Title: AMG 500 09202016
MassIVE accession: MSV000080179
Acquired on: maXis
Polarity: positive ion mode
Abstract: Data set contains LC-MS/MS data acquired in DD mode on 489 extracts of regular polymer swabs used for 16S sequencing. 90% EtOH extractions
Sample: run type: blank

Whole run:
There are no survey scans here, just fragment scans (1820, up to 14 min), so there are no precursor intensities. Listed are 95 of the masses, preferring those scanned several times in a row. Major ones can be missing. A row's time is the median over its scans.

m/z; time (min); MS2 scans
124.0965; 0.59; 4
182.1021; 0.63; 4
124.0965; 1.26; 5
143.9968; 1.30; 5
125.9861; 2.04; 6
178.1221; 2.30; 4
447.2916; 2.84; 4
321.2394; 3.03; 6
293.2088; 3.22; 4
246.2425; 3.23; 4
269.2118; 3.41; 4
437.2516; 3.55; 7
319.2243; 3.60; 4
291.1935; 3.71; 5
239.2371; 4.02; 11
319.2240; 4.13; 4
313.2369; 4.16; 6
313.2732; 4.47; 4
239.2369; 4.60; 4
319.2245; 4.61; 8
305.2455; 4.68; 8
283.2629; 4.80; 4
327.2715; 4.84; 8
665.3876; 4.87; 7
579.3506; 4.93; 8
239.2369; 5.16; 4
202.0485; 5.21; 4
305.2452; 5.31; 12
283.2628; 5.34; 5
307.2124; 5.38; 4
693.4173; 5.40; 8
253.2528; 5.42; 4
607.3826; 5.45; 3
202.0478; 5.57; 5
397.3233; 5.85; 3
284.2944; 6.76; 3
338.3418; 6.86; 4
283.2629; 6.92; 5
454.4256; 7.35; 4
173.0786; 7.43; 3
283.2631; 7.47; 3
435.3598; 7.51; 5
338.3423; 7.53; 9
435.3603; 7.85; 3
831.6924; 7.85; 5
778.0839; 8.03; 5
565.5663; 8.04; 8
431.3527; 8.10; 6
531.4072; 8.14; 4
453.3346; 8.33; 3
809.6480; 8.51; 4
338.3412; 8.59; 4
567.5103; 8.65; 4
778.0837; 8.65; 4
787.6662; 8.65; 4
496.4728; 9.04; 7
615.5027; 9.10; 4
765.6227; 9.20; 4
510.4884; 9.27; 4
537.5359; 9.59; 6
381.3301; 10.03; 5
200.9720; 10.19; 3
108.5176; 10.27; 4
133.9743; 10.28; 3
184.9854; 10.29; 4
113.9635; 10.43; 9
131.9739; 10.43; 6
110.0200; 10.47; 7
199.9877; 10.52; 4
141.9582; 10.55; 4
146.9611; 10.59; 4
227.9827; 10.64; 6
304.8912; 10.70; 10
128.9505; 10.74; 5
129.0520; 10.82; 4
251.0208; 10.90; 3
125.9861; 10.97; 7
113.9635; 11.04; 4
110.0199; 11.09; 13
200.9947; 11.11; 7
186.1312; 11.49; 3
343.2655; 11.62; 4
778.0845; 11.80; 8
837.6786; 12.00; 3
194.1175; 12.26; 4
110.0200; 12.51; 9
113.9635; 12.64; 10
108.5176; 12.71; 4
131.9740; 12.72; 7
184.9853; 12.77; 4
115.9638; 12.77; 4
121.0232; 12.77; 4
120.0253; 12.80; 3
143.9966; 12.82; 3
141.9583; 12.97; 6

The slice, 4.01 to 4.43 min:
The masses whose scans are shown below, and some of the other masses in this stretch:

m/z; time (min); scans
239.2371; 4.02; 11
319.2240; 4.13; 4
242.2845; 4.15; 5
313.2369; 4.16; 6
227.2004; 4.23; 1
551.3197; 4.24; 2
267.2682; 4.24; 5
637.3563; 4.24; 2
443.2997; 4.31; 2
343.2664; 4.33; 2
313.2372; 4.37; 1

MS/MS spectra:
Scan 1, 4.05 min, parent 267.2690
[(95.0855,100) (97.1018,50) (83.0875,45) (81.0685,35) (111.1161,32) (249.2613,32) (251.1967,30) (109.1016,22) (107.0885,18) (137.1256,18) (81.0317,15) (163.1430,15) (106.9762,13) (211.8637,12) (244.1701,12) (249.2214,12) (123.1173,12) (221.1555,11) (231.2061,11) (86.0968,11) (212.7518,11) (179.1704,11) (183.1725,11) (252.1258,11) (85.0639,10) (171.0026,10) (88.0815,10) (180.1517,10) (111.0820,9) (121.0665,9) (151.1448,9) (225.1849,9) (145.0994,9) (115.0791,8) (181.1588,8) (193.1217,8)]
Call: Small ions: 123.1173 C9H15+, 111.1161 C8H15+, 109.1016 C8H13+, 97.1018 C7H13+, 95.0855 C7H11+. Formula: undetermined. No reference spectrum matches.

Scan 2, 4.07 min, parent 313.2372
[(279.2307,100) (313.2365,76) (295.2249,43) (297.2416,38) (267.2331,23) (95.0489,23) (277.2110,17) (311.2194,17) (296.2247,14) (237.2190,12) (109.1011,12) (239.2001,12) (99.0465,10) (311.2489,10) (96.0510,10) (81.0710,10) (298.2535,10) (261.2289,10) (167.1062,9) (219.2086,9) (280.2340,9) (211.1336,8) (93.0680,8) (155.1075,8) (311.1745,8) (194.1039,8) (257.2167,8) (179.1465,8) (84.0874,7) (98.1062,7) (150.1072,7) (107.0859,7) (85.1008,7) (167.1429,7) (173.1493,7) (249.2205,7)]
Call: The ion is C18H33O4+.

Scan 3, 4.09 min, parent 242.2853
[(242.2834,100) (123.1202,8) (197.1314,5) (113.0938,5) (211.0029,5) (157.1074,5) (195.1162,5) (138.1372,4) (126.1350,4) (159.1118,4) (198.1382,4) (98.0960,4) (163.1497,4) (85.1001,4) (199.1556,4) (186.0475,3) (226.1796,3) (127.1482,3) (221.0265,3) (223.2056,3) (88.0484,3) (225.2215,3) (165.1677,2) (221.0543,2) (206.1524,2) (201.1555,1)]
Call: Ion formula probably C16H36N+. This scan alone may not settle the call.

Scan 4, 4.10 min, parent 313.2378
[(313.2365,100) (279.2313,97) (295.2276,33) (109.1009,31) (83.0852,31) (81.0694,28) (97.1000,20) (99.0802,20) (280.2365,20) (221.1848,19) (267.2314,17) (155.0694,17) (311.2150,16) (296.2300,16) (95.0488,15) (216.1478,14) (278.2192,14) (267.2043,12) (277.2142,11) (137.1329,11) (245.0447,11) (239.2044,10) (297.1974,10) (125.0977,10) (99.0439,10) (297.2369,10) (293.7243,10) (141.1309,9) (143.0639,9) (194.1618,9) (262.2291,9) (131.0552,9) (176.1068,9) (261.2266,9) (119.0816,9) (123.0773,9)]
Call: Likely formula C18H32O4 ([M+H]+, ion C18H33O4+).

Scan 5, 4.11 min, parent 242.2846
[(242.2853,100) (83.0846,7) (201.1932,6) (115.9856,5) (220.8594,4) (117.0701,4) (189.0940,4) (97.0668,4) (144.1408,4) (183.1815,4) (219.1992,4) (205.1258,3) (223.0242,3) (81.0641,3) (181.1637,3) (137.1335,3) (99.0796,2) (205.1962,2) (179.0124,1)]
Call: Ion formula probably C16H36N+.

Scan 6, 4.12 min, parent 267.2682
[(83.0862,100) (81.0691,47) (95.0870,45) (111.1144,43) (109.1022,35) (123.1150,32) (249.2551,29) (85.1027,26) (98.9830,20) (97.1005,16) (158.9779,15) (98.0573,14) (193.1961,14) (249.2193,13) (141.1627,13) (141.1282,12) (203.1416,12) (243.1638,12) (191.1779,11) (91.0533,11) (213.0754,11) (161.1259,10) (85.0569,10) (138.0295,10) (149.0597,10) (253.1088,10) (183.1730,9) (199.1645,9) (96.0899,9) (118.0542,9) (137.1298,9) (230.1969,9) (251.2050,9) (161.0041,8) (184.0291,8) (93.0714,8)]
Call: The ion is C18H35O+. This scan alone may not settle the call.

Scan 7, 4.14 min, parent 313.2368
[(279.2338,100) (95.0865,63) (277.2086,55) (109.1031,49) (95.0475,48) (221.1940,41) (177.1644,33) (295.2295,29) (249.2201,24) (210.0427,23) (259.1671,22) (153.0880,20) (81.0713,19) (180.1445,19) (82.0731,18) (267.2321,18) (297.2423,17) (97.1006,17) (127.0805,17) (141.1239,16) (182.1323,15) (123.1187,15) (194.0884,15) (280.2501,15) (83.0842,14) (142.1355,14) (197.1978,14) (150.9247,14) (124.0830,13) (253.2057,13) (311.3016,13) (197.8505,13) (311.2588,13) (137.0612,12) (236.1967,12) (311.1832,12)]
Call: The ion is C18H33O4+. This scan alone may not settle the call. Much of the strong signal is not assigned to this ion.

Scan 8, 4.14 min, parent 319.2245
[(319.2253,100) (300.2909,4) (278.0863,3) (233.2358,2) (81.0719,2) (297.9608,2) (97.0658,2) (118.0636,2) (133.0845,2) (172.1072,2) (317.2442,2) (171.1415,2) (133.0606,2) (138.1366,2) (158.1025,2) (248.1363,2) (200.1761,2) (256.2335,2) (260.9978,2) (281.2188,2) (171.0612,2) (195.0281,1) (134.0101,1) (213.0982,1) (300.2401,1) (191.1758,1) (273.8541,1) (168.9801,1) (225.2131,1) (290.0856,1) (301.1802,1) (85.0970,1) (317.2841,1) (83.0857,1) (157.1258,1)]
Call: Small ions: 83.0857 C6H11+. Formula: undetermined. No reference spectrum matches.

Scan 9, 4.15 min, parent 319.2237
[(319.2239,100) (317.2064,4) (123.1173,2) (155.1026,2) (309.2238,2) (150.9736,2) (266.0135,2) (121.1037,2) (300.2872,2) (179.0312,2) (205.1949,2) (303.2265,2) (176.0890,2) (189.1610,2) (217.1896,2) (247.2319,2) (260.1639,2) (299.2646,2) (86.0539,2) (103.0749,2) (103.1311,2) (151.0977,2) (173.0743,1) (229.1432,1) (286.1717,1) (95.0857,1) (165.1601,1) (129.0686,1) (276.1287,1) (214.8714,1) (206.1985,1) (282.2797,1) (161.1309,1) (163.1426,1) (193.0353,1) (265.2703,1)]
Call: The ion is C18H32NaO3+. This ion alone may not settle the call.

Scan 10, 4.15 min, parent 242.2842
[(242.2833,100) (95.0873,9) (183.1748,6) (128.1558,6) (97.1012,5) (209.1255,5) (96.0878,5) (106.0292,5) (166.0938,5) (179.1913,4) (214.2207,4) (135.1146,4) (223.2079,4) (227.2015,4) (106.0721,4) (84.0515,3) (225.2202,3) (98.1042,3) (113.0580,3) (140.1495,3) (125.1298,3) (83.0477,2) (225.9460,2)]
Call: Ion formula probably C16H36N+.

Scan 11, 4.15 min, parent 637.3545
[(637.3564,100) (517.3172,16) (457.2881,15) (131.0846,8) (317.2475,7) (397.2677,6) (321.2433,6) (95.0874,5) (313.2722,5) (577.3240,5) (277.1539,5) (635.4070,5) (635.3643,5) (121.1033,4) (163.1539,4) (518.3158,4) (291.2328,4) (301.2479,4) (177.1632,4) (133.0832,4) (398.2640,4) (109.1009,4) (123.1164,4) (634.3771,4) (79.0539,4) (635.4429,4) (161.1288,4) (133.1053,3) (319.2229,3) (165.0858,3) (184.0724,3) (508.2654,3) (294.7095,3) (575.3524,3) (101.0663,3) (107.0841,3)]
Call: Neutral losses: C6H12O6 to 457.2881. Small ions: 131.0846 C10H11+, 123.1164 C9H15+, 109.1009 C8H13+, 79.0539 C6H7+. Formula: undetermined. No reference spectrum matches.

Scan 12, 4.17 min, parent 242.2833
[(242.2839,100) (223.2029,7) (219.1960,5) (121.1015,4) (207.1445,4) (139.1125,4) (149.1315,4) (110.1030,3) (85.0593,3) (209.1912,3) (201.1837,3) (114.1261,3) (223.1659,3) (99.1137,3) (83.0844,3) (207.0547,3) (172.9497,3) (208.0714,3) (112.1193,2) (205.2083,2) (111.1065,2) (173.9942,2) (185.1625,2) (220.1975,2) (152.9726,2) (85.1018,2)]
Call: Ion formula probably C16H36N+. This scan alone may not settle the call.

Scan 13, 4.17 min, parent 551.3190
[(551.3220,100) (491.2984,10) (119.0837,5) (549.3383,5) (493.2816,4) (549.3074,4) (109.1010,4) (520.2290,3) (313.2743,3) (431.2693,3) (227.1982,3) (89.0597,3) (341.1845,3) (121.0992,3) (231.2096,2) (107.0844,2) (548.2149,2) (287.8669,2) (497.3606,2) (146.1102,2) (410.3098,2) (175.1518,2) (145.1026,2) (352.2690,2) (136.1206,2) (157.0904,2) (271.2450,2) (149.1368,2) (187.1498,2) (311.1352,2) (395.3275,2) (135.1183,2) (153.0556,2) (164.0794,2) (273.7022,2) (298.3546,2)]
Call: Ion formula probably C28H48NaO9+.

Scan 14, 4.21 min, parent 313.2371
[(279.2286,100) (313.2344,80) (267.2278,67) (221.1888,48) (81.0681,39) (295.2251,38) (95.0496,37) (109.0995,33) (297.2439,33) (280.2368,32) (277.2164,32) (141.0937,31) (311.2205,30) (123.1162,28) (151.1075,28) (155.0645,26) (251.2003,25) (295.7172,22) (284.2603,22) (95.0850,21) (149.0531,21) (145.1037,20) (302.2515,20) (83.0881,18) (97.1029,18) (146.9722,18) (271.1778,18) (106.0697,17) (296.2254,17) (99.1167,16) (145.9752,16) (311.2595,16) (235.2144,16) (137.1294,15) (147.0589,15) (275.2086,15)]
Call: Neutral losses: H2O to 295.2251, 2 H2O to 277.2164. Small ions: 123.1162 C9H15+, 99.1167 C7H15+, 95.0850 C7H11+, 95.0496 C6H7O+. Formula: undetermined. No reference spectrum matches.

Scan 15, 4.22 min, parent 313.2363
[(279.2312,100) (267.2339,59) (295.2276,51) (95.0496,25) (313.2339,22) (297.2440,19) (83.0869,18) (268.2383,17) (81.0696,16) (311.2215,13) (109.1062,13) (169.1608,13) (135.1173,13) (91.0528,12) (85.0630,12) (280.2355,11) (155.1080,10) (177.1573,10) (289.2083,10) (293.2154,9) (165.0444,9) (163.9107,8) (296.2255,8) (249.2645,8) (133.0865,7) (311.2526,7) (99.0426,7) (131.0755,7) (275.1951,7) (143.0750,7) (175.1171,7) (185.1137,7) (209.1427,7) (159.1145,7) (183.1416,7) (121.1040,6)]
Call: The ion is C18H33O4+. This scan alone may not settle the call.

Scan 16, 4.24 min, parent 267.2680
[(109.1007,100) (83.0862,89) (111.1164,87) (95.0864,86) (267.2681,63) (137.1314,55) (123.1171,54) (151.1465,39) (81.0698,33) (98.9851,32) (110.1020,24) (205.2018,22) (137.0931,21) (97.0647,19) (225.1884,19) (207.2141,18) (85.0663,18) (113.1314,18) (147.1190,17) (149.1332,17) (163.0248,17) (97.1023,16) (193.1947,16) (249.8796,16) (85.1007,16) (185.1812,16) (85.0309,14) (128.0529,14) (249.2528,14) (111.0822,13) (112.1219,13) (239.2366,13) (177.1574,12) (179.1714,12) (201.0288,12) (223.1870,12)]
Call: The ion is C18H35O+.
Peak assignments:
- m/z 81.0698 C6H9+
- m/z 83.0862 C6H11+
- m/z 85.1007 C6H13+
- m/z 95.0864 C7H11+
- m/z 97.0647 C6H9O+
- m/z 109.1007 C8H13+
- m/z 111.1164 C8H15+
- m/z 113.1314 C8H17+
- m/z 123.1171 C9H15+
- m/z 137.1314 C10H17+
- m/z 193.1947 C14H25+ (C4H10O lost)
- m/z 239.2366 C16H31O+ (C2H4 lost)
- m/z 267.2681 precursor

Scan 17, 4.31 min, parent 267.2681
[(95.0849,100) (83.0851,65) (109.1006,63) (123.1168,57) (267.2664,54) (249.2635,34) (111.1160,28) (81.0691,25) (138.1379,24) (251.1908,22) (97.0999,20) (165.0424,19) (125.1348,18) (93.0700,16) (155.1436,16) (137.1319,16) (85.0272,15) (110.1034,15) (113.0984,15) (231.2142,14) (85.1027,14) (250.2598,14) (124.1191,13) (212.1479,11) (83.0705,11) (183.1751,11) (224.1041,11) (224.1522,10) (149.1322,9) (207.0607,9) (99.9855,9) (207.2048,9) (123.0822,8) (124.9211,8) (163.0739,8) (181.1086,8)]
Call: The ion is C18H35O+.
Peak assignments:
- m/z 81.0691 C6H9+
- m/z 83.0851 C6H11+
- m/z 93.0700 C7H9+
- m/z 95.0849 C7H11+
- m/z 109.1006 C8H13+
- m/z 111.1160 C8H15+
- m/z 123.1168 C9H15+
- m/z 137.1319 C10H17+
- m/z 155.1436 C10H19O+
- m/z 183.1751 C12H23O+ (C6H12 lost)
- m/z 267.2664 precursor

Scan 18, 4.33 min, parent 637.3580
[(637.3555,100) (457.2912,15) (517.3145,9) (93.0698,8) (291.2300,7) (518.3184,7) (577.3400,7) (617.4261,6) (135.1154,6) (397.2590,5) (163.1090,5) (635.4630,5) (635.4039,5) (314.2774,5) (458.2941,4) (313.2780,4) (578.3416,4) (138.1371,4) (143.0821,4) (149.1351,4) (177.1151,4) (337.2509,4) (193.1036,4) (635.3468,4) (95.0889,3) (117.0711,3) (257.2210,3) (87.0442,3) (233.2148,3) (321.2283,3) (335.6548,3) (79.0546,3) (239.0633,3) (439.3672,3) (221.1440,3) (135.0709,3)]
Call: Neutral losses: C6H12O6 to 457.2912. Small ions: 93.0698 C7H9+, 87.0442 C4H7O2+, 79.0546 C6H7+. Formula: undetermined. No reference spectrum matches.

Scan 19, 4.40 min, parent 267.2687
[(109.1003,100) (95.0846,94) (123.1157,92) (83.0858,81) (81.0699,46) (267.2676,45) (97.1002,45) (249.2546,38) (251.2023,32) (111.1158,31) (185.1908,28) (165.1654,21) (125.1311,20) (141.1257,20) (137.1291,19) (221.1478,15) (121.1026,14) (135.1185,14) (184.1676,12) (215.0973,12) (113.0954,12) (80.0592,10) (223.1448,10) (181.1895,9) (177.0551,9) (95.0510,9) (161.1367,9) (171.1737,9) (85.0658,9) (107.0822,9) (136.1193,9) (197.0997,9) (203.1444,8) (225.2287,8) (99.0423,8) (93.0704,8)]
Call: The ion is C18H35O+.
Peak assignments:
- m/z 81.0699 C6H9+
- m/z 83.0858 C6H11+
- m/z 93.0704 C7H9+
- m/z 95.0846 C7H11+
- m/z 97.1002 C7H13+
- m/z 109.1003 C8H13+
- m/z 111.1158 C8H15+
- m/z 113.0954 C7H13O+
- m/z 123.1157 C9H15+
- m/z 171.1737 C11H23O+ (C7H12 lost)
- m/z 185.1908 C12H25O+ (C6H10 lost)
- m/z 267.2676 precursor

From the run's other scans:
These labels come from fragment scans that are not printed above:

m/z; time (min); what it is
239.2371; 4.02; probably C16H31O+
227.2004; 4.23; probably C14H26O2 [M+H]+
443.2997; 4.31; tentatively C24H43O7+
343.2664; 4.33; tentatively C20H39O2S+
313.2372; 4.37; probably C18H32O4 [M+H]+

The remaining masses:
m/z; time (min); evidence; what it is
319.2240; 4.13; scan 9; probably C18H32NaO3+
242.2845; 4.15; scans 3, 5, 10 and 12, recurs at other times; tentatively C16H36N+ (perhaps background, or a peak's tail)
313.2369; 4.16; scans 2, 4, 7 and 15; probably C18H32O4 [M+H]+
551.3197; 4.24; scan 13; tentatively C28H48NaO9+
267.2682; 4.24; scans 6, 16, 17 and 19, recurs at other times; probably C18H35O+ (perhaps background, or a peak's tail)
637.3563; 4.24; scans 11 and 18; unassigned